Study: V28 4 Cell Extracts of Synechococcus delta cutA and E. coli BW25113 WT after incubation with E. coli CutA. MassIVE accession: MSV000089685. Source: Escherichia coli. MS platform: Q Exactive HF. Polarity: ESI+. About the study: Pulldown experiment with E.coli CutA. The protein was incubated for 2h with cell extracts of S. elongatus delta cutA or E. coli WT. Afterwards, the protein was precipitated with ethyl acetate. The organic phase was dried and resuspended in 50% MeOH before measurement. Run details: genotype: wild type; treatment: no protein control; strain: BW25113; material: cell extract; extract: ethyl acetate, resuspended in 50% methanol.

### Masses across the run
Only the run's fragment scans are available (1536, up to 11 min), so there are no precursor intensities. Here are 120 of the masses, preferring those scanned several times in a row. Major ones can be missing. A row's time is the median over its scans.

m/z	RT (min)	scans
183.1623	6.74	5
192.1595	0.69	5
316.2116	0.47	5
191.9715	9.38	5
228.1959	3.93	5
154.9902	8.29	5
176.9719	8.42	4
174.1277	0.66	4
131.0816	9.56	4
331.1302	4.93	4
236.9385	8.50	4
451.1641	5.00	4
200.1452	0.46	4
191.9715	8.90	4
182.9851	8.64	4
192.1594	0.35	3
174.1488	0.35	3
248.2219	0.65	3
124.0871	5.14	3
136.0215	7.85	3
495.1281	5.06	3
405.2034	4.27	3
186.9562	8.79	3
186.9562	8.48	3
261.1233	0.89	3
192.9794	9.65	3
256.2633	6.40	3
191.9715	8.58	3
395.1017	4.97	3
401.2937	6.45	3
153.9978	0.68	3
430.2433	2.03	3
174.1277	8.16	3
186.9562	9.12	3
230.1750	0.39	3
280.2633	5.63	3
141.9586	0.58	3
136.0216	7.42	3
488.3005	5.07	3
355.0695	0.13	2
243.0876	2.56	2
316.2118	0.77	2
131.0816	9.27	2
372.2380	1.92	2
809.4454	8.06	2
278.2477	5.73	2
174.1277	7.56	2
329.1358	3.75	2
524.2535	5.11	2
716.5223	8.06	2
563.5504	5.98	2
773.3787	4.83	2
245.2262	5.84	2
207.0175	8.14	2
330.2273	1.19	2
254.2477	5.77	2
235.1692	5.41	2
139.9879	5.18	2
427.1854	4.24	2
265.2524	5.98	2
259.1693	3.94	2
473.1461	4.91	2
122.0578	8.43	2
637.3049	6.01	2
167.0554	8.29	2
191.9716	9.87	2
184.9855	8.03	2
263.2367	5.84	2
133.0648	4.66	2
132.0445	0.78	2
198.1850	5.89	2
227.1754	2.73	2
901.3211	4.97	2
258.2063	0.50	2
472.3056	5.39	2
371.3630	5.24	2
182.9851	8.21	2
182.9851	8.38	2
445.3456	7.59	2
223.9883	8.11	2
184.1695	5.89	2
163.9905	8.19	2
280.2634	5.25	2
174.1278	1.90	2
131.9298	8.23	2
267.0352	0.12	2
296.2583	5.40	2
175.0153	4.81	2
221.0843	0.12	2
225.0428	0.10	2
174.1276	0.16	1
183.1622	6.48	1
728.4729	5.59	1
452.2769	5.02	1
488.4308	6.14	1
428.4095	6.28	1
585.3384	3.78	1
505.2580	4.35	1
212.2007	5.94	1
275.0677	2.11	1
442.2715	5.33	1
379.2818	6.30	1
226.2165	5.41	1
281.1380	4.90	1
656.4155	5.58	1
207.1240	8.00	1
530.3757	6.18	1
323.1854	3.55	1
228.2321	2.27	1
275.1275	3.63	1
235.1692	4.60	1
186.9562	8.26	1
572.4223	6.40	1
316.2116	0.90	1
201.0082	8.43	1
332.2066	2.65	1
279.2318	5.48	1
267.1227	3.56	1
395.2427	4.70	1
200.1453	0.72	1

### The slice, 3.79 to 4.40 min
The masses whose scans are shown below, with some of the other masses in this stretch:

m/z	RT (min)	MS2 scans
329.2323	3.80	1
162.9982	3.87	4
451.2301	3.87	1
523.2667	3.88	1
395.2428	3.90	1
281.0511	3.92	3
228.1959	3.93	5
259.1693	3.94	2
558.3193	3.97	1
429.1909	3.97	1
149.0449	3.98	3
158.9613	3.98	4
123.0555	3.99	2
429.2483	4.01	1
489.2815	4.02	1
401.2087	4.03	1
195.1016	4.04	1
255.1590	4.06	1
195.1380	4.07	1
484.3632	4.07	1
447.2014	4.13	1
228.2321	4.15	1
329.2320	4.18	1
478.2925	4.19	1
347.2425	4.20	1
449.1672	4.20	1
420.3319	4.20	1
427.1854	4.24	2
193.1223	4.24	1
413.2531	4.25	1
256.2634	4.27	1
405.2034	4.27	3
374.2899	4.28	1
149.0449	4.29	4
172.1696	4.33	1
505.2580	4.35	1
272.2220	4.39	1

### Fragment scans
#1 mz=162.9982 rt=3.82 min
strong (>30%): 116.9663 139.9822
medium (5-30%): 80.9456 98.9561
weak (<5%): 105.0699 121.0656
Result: Likely inorganic or metal-containing ion.

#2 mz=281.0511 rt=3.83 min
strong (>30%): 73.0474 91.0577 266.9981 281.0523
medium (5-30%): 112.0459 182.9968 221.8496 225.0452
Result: Likely siloxane background ion.

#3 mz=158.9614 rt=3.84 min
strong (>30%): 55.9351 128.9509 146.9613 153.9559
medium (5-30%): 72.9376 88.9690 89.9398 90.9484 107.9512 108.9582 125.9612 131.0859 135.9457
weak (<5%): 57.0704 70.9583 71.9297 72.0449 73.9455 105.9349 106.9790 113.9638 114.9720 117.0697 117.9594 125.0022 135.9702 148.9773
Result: Likely salt cluster ion.

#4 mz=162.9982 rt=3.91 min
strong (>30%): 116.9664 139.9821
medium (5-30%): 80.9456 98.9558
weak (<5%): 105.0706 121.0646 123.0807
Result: Likely inorganic or metal-containing ion.

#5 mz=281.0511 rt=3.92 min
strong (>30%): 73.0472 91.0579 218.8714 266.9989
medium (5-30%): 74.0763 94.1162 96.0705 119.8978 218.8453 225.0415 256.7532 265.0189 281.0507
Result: Likely siloxane background ion.

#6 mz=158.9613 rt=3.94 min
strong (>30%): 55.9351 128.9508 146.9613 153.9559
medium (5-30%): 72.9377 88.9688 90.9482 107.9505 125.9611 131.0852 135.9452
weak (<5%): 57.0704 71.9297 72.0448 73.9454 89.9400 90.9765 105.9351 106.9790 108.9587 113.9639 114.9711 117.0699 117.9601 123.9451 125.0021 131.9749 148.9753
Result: Likely salt cluster ion.

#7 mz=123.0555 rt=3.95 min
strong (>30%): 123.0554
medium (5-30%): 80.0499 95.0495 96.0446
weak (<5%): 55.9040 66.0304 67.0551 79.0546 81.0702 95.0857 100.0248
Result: [M+H]+ of C6H6N2O, probably Nicotinamide, NC(=O)c1cccnc1.
Chance of each structure for C6H6N2O [M+H]+: Nicotinamide, NC(=O)c1cccnc1 (82%) | not listed (18%)
Fragment ions: 123.0554 C6H7N2O+ (precursor) | 96.0446 C5H6NO+ | 80.0499 C5H6N+ | 67.0551 C5H7+

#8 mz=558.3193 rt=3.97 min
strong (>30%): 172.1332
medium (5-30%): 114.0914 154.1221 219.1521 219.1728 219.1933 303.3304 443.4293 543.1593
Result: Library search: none. Formula: undetermined. By mass alone: 172.1332 C9H18NO2+, 114.0914 C6H12NO+.

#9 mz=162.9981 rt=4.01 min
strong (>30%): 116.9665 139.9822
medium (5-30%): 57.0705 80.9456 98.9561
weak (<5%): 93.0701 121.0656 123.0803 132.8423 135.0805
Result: Likely inorganic or metal-containing ion.

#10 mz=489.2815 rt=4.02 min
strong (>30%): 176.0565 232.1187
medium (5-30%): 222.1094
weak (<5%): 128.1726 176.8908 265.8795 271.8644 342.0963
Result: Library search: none. Formula: undetermined.

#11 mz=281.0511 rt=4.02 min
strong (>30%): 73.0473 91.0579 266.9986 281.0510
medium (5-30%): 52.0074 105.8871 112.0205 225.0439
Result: Likely siloxane background ion.

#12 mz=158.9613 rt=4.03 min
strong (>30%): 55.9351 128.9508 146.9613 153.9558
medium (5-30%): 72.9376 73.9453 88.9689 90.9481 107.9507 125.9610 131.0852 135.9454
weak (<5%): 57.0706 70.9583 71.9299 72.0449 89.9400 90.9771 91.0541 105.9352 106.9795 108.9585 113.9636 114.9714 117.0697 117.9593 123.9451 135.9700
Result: Likely salt cluster ion.

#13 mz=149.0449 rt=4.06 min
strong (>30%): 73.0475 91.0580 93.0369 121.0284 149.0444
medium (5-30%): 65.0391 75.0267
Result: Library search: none. Formula: undetermined.

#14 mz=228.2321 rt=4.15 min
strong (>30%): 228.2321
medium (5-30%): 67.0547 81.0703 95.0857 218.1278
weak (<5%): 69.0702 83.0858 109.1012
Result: Ion formula probably C14H30NO+.
Fragment ions: 228.2321 C14H30NO+ (precursor) | 109.1012 C8H13+ | 95.0857 C7H11+ | 83.0858 C6H11+ | 81.0703 C6H9+ | 69.0702 C5H9+ | 67.0547 C5H7+

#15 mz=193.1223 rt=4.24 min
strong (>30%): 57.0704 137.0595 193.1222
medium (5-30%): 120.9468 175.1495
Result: C12H17O2+; most likely C12H16O2 as [M+H]+. No structure assigned.
Chance of each structure for C12H16O2 [M+H]+: 1-(5-tert-butyl-2-hydroxyphenyl)ethanone, CC(=O)c1cc(C(C)(C)C)ccc1O (29%) | 1-(3-tert-butyl-4-hydroxyphenyl)ethanone, CC(=O)c1ccc(O)c(C(C)(C)C)c1 (4%) | not listed (67%)
Fragment ions: 193.1222 C12H17O2+ (precursor) | 137.0595 C8H9O2+ | 57.0704 C4H9+

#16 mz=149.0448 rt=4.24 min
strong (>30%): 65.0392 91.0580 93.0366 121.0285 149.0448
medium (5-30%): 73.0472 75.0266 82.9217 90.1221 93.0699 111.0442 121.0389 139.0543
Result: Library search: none. Formula: undetermined. By mass alone: 111.0442 C6H7O2+.

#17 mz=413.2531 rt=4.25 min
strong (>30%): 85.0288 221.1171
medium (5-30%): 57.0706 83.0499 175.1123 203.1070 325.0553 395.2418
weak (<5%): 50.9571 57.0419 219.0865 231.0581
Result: C22H37O7+; most likely C22H36O7 as [M+H]+. No structure assigned.
Fragment ions: 221.1171 C13H17O3+ | 219.0865 C9H15O6+ | 203.1070 C13H15O2+ | 175.1123 C12H15O+ | 85.0288 C4H5O2+ | 83.0499 C5H7O+ | 57.0706 C4H9+

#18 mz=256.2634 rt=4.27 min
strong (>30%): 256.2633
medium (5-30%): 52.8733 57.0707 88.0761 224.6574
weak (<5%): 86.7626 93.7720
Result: C16H34NO+; most likely C16H33NO as [M+H]+. No structure assigned. A better scan would help confirm this.
Chance of each structure for C16H33NO [M+H]+: 4-Dodecylmorpholine, CCCCCCCCCCCCN1CCOCC1 (26%) | Palmitamide, CCCCCCCCCCCCCCCC(N)=O (7%) | not listed (67%)
Fragment ions: 256.2633 C16H34NO+ (precursor) | 88.0761 C4H10NO+ | 57.0707 C4H9+

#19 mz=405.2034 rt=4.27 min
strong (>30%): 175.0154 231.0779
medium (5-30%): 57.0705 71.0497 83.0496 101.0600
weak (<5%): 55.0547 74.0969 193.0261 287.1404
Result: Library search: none. Tentative formulas, best first: C24H30NaO4+, score 0.22. By mass alone: 101.0600 C5H9O2+, 83.0496 C5H7O+, 71.0497 C4H7O+.

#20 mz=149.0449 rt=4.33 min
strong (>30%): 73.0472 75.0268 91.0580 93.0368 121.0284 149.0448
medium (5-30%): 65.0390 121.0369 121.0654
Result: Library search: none. Formula: undetermined.

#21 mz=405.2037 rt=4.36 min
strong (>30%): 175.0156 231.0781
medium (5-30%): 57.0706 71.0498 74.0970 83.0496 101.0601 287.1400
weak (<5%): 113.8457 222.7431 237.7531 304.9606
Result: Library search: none. Tentative formulas, best first: C24H30NaO4+, score 0.17. By mass alone: 101.0601 C5H9O2+, 83.0496 C5H7O+, 74.0970 C4H12N+.

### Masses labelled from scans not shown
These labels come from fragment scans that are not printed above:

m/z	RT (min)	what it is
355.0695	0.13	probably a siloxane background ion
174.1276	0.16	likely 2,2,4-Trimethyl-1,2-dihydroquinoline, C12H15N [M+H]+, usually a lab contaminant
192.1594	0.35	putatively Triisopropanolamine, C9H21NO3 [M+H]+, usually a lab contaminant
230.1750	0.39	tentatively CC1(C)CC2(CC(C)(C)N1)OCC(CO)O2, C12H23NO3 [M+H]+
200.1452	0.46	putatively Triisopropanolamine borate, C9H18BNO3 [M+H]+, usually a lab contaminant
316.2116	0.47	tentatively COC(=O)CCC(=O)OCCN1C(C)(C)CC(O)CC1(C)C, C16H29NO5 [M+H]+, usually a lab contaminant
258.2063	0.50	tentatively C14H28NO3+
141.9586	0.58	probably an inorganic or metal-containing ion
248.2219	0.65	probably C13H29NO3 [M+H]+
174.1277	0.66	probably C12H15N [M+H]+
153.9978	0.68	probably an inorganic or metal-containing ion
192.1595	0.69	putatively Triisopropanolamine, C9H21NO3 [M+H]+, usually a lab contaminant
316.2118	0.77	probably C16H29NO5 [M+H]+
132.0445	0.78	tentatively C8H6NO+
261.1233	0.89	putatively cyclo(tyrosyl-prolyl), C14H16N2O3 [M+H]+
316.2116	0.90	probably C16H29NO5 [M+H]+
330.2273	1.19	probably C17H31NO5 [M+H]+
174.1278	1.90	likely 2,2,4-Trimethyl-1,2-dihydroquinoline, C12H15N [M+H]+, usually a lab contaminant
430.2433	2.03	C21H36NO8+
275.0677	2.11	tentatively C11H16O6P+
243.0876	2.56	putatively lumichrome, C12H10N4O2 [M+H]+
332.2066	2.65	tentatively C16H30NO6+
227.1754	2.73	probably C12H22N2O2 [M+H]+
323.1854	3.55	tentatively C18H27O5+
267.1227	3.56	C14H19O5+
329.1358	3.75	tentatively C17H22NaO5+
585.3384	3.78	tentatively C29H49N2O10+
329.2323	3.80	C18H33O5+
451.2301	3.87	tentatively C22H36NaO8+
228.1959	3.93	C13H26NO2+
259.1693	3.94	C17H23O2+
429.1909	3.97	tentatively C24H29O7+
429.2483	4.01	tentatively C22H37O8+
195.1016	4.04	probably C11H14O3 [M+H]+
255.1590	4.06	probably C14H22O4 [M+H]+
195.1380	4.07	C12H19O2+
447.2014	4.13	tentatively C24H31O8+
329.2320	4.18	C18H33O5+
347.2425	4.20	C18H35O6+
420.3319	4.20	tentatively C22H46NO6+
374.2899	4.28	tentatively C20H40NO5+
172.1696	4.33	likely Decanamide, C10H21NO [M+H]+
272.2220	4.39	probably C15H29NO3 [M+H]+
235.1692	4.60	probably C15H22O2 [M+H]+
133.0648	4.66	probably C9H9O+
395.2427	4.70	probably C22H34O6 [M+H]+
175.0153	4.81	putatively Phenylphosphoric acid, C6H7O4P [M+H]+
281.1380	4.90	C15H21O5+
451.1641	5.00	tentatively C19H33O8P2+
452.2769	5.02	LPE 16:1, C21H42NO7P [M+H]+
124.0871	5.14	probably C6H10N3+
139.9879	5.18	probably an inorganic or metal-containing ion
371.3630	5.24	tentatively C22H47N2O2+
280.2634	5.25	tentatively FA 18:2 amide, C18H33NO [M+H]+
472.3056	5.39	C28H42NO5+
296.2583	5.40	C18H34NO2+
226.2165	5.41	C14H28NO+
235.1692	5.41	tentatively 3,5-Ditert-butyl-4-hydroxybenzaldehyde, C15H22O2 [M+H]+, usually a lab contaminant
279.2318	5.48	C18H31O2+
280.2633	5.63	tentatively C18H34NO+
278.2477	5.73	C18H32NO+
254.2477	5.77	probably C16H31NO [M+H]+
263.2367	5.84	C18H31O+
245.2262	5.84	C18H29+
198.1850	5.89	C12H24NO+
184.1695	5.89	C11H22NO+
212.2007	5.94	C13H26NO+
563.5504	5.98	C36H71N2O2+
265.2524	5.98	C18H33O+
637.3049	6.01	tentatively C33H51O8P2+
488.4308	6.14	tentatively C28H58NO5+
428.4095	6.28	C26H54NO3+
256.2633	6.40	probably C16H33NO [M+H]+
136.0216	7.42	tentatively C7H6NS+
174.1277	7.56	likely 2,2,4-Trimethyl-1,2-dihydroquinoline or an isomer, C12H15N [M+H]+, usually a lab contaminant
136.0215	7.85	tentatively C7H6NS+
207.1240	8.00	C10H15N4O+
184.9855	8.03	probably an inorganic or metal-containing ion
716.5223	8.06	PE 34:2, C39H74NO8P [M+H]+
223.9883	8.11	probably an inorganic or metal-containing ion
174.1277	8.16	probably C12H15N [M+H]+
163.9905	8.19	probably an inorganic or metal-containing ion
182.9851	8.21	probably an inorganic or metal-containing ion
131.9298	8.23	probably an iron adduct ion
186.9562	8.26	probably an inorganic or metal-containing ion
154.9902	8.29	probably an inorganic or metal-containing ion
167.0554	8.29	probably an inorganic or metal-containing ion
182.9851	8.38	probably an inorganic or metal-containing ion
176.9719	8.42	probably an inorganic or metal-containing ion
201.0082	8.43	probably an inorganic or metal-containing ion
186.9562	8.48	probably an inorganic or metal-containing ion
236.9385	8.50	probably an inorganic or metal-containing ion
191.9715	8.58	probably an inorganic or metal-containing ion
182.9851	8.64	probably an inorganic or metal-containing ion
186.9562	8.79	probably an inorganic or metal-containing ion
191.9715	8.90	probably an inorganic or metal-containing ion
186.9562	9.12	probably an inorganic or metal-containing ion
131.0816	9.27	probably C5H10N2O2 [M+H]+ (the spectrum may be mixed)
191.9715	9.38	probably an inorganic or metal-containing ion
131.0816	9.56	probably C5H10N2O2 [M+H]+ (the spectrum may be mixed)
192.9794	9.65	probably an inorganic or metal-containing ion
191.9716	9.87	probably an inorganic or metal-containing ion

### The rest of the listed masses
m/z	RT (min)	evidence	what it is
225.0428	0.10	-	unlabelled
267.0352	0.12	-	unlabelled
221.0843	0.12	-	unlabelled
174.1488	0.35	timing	probably [M+H-H2O]+ of the molecule that gives 192.1594 (putatively Triisopropanolamine), usually a lab contaminant
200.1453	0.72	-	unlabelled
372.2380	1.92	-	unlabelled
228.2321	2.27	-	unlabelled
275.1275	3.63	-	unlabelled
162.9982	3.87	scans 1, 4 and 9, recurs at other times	probably an inorganic or metal-containing ion (perhaps background, or a peak's tail)
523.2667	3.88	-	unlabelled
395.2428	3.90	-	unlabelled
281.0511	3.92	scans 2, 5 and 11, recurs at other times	probably a siloxane background ion (perhaps background, or a peak's tail)
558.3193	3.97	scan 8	unlabelled
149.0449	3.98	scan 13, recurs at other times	unlabelled (perhaps background, or a peak's tail)
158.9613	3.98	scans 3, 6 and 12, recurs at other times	probably a salt cluster ion (perhaps background, or a peak's tail)
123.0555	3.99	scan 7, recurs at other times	likely Nicotinamide, C6H6N2O [M+H]+ (perhaps background, or a peak's tail)
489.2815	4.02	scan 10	unlabelled
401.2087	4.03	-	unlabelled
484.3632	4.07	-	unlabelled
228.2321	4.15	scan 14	tentatively C14H30NO+
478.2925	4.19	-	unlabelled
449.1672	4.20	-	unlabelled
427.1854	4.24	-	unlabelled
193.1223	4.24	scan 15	probably C12H16O2 [M+H]+
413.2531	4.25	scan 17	probably C22H36O7 [M+H]+
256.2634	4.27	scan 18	probably C16H33NO [M+H]+
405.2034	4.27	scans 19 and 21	unlabelled
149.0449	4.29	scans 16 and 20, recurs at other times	unlabelled (perhaps background, or a peak's tail)
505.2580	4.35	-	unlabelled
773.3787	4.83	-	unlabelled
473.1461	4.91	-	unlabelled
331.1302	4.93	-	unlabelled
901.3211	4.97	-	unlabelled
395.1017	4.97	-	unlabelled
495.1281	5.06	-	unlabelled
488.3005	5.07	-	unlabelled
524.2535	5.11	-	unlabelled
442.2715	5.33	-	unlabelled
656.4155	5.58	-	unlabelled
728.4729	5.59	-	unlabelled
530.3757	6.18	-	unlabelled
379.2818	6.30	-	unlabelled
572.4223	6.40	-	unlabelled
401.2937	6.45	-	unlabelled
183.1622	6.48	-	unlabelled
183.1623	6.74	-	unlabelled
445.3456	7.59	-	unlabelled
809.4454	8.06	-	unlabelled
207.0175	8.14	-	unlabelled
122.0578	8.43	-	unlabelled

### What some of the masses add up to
- At 0.35 min, 2 masses probably come from one molecule, putatively Triisopropanolamine (C9H21NO3), usually a lab contaminant: 192.1594 [M+H]+ and 174.1488 [M+H-H2O]+.